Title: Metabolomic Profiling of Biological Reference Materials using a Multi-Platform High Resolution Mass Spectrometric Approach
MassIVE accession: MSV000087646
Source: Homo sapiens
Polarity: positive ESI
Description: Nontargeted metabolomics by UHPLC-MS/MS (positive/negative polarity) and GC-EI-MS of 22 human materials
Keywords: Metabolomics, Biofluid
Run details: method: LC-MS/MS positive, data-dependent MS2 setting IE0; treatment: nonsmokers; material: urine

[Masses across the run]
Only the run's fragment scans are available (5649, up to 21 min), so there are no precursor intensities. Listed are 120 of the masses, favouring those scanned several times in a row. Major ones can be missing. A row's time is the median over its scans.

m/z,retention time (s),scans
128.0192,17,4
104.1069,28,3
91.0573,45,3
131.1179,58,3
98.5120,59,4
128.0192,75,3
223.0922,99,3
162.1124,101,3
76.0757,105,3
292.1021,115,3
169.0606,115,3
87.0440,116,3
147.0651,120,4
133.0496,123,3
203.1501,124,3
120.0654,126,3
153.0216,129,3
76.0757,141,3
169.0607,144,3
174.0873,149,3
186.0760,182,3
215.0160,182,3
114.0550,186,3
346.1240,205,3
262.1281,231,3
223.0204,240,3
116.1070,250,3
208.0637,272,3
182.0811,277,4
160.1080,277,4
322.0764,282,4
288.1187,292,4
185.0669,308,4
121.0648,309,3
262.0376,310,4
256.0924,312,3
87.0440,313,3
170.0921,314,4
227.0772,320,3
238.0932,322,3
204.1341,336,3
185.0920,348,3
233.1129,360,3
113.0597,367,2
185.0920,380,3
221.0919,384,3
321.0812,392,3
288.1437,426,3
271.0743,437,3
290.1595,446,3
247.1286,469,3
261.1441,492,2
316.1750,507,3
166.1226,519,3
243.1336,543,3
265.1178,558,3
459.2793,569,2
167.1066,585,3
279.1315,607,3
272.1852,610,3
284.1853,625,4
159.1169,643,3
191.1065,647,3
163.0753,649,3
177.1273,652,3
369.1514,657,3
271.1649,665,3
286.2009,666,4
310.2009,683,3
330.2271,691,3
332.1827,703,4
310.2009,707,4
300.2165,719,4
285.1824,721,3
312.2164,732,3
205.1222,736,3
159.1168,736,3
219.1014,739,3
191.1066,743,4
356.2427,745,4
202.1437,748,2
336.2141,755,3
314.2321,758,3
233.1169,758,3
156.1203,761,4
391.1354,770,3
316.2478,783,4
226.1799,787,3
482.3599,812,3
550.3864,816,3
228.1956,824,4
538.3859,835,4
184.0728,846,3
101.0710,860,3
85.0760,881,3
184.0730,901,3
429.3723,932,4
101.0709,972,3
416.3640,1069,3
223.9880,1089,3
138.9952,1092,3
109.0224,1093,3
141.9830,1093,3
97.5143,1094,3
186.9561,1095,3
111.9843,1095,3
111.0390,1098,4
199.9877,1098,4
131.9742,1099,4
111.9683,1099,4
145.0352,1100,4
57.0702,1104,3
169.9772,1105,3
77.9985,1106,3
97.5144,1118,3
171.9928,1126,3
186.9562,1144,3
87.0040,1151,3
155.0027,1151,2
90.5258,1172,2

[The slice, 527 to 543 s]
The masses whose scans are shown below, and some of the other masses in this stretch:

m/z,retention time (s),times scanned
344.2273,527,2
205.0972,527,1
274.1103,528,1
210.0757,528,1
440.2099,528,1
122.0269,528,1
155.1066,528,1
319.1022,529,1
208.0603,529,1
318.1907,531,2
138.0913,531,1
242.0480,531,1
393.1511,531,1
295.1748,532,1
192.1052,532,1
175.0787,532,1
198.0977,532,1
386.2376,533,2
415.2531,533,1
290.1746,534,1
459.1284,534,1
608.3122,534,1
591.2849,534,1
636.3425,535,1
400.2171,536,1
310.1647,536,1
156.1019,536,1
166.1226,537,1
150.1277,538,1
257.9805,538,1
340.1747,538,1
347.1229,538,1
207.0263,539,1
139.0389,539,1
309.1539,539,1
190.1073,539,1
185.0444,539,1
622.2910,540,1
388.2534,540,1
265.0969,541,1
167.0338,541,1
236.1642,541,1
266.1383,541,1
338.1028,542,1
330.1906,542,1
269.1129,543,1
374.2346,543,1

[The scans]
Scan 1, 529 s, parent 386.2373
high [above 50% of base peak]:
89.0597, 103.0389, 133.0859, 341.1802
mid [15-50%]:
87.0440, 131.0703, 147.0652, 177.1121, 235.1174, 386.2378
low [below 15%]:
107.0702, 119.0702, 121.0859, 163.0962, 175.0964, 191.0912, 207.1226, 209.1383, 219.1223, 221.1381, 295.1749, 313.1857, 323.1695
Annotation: Fragments: 341.1802 C14H29O9+, 177.1121 C8H17O4+, 147.0652 C6H11O4+, 133.0859 C6H13O3+, 103.0389 C4H7O3+, 89.0597 C4H9O2+. Ion C16H36NO9+, likely [M+NH4]+ of C16H32O9; structure open. (p = 0.97).
Structure candidates for C16H32O9 [M+NH4]+, most likely first: CCOC(=O)COCCOCCOCCOCCOCCOCCO 14% | none of these 86%

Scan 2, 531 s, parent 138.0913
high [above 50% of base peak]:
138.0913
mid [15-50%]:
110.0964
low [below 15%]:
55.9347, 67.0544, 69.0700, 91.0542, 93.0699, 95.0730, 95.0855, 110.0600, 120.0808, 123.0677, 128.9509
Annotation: Ion formula C8H12NO+; adduct and structure open. (p = 1.00)

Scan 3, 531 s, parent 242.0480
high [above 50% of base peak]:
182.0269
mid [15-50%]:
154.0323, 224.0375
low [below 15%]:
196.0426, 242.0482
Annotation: Ion C10H12NO4S+, likely [M+H]+ of C10H11NO4S; structure open. (p = 0.89).
Structure candidates for C10H11NO4S [M+H]+, most likely first: 2-(5-acetamido-2-hydroxyphenyl)sulfanylacetic acid, CC(=O)Nc1ccc(O)c(SCC(=O)O)c1 50% | none of these 50%

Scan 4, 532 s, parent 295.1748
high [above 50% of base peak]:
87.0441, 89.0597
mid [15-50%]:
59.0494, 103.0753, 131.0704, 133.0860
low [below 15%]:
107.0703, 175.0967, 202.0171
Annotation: Ion C13H27O7+, likely [M+H]+ of C13H26O7; structure open. (p = 0.73).
Structure candidates for C13H26O7 [M+H]+, most likely first: COCCOCCOCCOCCOCCC(=O)OC 18% | none of these 82%

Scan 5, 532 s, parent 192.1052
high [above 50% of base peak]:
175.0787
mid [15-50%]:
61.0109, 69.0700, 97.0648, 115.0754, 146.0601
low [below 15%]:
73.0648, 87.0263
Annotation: Fragment formulas: 175.0787 C8H15O2S+, 115.0754 C6H11O2+, 97.0648 C6H9O+, 73.0648 C4H9O+, 69.0700 C5H9+, 61.0109 C2H5S+. Ion formula C8H18NO2S+; adduct and structure open. (p = 1.00)

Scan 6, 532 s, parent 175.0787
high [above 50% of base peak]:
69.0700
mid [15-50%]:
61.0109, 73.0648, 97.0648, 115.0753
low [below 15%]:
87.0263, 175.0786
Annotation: Ion formula C8H15O2S+; adduct and structure open. (p = 0.94)

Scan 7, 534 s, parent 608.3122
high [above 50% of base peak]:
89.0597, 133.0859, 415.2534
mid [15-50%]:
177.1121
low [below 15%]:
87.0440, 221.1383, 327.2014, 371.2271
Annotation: Ion C24H50NO16+, likely [M+NH4]+ of C24H46O16; structure open. (p = 0.92).
Structure candidates for C24H46O16 [M+NH4]+, most likely first: O=C(O)C1OC(OCCOCCOCCOCCOCCOCCOCCOCCOCCO)C(O)C(O)C1O (in silico) 18% | none of these 82%

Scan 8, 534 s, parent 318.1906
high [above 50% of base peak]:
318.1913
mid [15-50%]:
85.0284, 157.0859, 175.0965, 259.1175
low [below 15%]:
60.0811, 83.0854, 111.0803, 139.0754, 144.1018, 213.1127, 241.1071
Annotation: Fragments: 259.1175 C12H19O6+, 175.0965 C8H15O4+. Tentatively the lipid CAR 8:1;O2 (C15H27NO6, [M+H]+). (p = 0.66)

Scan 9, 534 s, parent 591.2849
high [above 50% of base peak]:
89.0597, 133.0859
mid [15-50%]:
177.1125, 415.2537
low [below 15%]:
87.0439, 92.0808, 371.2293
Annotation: Elutes with scan 7, and together they fit one molecule, C24H46O16, as [M+NH4]+ there and [M+H]+ here. So this ion is probably C24H47O16+.

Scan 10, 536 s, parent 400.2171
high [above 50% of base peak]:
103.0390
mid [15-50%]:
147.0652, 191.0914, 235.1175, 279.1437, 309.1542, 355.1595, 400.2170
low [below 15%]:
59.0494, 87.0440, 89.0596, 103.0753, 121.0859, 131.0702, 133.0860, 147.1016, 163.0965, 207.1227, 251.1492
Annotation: Assigned ions: 355.1595 C14H27O10+, 309.1542 C13H25O8+, 279.1437 C12H23O7+, 235.1175 C10H19O6+, 147.0652 C6H11O4+, 103.0390 C4H7O3+. Ion C16H34NO10+, likely [M+NH4]+ of C16H30O10; structure open. (p = 0.92).
Structure candidates for C16H30O10 [M+NH4]+, most likely first: COC(=O)CCOCCOCCOCCOCCOCCOCC(=O)O 14% | CCOC(=O)COCCOCCOCCOCCOCCOCC(=O)O (in silico) 11% | none of these 75%

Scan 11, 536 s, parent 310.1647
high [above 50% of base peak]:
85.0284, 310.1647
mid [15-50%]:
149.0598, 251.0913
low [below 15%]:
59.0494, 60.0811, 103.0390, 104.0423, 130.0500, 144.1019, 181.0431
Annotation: Ion formula C16H24NO5+; adduct and structure open. (p = 0.94)

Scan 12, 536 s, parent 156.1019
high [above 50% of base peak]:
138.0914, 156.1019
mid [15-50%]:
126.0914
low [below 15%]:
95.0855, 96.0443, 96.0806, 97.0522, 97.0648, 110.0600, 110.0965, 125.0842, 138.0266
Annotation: Ion C8H14NO2+, likely [M+H]+ of C8H13NO2; structure open. (p = 0.76)

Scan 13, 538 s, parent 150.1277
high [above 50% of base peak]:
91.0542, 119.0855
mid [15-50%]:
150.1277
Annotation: Ion formula C10H16N+; adduct and structure open. (p = 1.00)

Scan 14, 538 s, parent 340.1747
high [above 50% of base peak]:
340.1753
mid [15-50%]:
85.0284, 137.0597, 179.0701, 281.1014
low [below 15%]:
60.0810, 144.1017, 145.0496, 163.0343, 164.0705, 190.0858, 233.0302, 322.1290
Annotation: Ion C17H26NO6+, likely [M+H]+ of C17H25NO6; structure open. (p = 0.86).
Structure candidates for C17H25NO6 [M+H]+, most likely first: COc1cc(CCC(=O)OC(CC(=O)[O-])C[N+](C)(C)C)ccc1O (in silico) 16% | none of these 84%

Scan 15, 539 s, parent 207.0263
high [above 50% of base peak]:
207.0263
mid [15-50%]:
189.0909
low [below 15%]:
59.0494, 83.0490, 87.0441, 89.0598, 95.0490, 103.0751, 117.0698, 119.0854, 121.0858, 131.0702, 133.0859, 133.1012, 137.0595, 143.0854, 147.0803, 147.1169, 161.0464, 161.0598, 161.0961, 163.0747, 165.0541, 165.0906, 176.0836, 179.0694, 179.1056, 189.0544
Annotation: Ion formula C8H8NaO5+; adduct and structure open. This ion alone may not settle the call.

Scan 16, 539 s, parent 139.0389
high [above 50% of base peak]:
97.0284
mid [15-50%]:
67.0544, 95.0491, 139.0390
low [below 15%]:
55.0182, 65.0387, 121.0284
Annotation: Fragment formulas: 121.0284 C7H5O2+, 97.0284 C5H5O2+, 95.0491 C6H7O+, 67.0544 C5H7+, 65.0387 C5H5+, 55.0182 C3H3O+. Ion formula C7H7O3+; adduct and structure open. (p = 0.98)

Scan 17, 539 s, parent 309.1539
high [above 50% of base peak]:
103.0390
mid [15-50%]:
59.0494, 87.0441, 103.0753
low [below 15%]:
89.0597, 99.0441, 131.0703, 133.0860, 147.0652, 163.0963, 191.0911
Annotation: Ion formula probably C13H25O8+. (p = 0.79)

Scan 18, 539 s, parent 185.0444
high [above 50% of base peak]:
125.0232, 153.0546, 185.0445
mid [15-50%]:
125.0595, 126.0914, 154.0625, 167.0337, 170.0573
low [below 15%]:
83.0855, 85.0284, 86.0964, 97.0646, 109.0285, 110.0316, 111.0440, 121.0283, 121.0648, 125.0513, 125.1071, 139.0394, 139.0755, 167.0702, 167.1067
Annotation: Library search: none. Formula: undetermined. Mass differences fit H2O to 167.0337, CH2O2 to 139.0394, C2H4O2 to 125.0232, CH2O2 + H2O to 121.0283. By mass alone: 153.0546 C8H9O3+, 139.0394 C7H7O3+, 125.0595 C7H9O2+, 125.0232 C6H5O3+, 111.0440 C6H7O2+.

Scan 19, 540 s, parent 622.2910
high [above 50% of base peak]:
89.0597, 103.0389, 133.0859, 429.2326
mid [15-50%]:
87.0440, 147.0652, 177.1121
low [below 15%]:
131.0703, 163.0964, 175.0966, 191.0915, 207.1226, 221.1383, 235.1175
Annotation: Assigned product ions: 429.2326 C18H37O11+, 133.0859 C6H13O3+, 103.0389 C4H7O3+, 89.0597 C4H9O2+. Ion C24H48NO17+, likely [M+NH4]+ of C24H44O17; structure open. (p = 0.96).
Structure candidates for C24H44O17 [M+NH4]+, most likely first: O=C(COCCOCCOCCOCCOCCOCCOCCOCCO)OC1OC(C(=O)O)C(O)C(O)C1O (in silico) 14% | none of these 86%

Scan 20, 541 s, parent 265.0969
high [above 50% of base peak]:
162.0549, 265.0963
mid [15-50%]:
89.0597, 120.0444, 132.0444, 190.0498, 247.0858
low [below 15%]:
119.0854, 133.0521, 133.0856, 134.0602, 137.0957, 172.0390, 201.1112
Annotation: Assigned product ions: 247.0858 C16H11N2O+, 172.0390 C10H6NO2+, 162.0549 C9H8NO2+, 134.0602 C8H8NO+, 132.0444 C8H6NO+, 120.0444 C7H6NO+. Ion C16H13N2O2+, likely [M+H]+ of C16H12N2O2; structure open. (p = 0.93).
Structure candidates for C16H12N2O2 [M+H]+, most likely first: 2-(3-oxo-1,2-dihydroindol-2-yl)-1,2-dihydroindol-3-one, O=C1c2ccccc2NC1C1Nc2ccccc2C1=O 11% | 1-(3-oxo-1,2-dihydroindol-2-yl)-2H-indol-3-one, O=C1CN(C2Nc3ccccc3C2=O)c2ccccc21 3% | none of these 86%

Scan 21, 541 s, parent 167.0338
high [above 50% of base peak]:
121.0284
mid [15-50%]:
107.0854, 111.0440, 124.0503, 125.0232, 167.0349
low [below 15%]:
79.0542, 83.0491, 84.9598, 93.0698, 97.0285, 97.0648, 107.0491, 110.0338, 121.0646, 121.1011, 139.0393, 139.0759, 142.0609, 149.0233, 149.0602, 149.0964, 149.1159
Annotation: Ion formula C8H7O4+; adduct and structure open. (p = 1.00)

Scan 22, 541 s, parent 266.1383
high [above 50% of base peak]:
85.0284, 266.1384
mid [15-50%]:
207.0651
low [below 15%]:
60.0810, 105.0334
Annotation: Fragment formulas: 207.0651 C11H11O4+, 105.0334 C7H5O+, 85.0284 C4H5O2+, 60.0810 C3H10N+. C14H20NO4, seen as [M]+. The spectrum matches Benzoyl-carnitine, C[N+](C)(C)CC(CC(=O)O)OC(=O)c1ccccc1 (MSI level 2). Isomers are not excluded.

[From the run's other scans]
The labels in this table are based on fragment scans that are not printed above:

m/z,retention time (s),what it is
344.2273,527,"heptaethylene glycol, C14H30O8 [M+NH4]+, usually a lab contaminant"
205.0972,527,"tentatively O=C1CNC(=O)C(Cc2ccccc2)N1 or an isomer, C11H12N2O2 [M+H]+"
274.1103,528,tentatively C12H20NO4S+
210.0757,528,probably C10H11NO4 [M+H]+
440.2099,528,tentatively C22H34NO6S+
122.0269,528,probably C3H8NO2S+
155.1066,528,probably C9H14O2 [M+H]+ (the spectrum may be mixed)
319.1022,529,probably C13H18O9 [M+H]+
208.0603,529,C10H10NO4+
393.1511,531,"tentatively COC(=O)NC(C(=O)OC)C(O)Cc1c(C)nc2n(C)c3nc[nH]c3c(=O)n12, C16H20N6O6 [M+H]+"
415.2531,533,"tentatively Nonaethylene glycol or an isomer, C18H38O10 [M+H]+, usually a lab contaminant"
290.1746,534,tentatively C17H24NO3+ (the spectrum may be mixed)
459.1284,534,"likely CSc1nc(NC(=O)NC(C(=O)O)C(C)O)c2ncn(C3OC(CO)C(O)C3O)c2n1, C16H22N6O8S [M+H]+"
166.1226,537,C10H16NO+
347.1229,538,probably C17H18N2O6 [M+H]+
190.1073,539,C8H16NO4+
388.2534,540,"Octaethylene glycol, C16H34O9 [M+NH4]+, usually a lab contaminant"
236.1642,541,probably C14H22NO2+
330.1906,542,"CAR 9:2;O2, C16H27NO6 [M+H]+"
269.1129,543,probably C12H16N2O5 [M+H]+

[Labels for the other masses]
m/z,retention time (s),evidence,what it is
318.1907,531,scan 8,"tentatively CAR 8:1;O2, C15H27NO6 [M+H]+"
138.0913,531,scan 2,C8H12NO+
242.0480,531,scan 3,probably C10H11NO4S [M+H]+
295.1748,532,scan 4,probably C13H26O7 [M+H]+
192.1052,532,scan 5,C8H18NO2S+
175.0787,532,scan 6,C8H15O2S+
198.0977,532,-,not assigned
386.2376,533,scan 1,probably C16H32O9 [M+NH4]+
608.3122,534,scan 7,probably C24H46O16 [M+NH4]+
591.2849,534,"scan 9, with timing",probably [M+H]+ of the molecule that gives 608.3122 (C24H46O16)
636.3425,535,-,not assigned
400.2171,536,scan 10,probably C16H30O10 [M+NH4]+
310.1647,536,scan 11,C16H24NO5+
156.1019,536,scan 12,probably C8H13NO2 [M+H]+
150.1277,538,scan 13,C10H16N+
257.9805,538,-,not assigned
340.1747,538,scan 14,probably C17H25NO6 [M+H]+
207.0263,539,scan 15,probably C8H8NaO5+
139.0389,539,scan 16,C7H7O3+
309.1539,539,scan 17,tentatively C13H25O8+
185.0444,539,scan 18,not assigned
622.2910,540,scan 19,probably C24H44O17 [M+NH4]+
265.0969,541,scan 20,probably C16H12N2O2 [M+H]+
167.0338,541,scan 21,C8H7O4+
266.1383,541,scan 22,"putatively Benzoyl-carnitine, C14H20NO4 [M]+"
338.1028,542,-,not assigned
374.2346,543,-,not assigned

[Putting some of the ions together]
- At 534 s, 2 masses probably come from one molecule, C24H46O16: 608.3122 [M+NH4]+ and 591.2849 [M+H]+.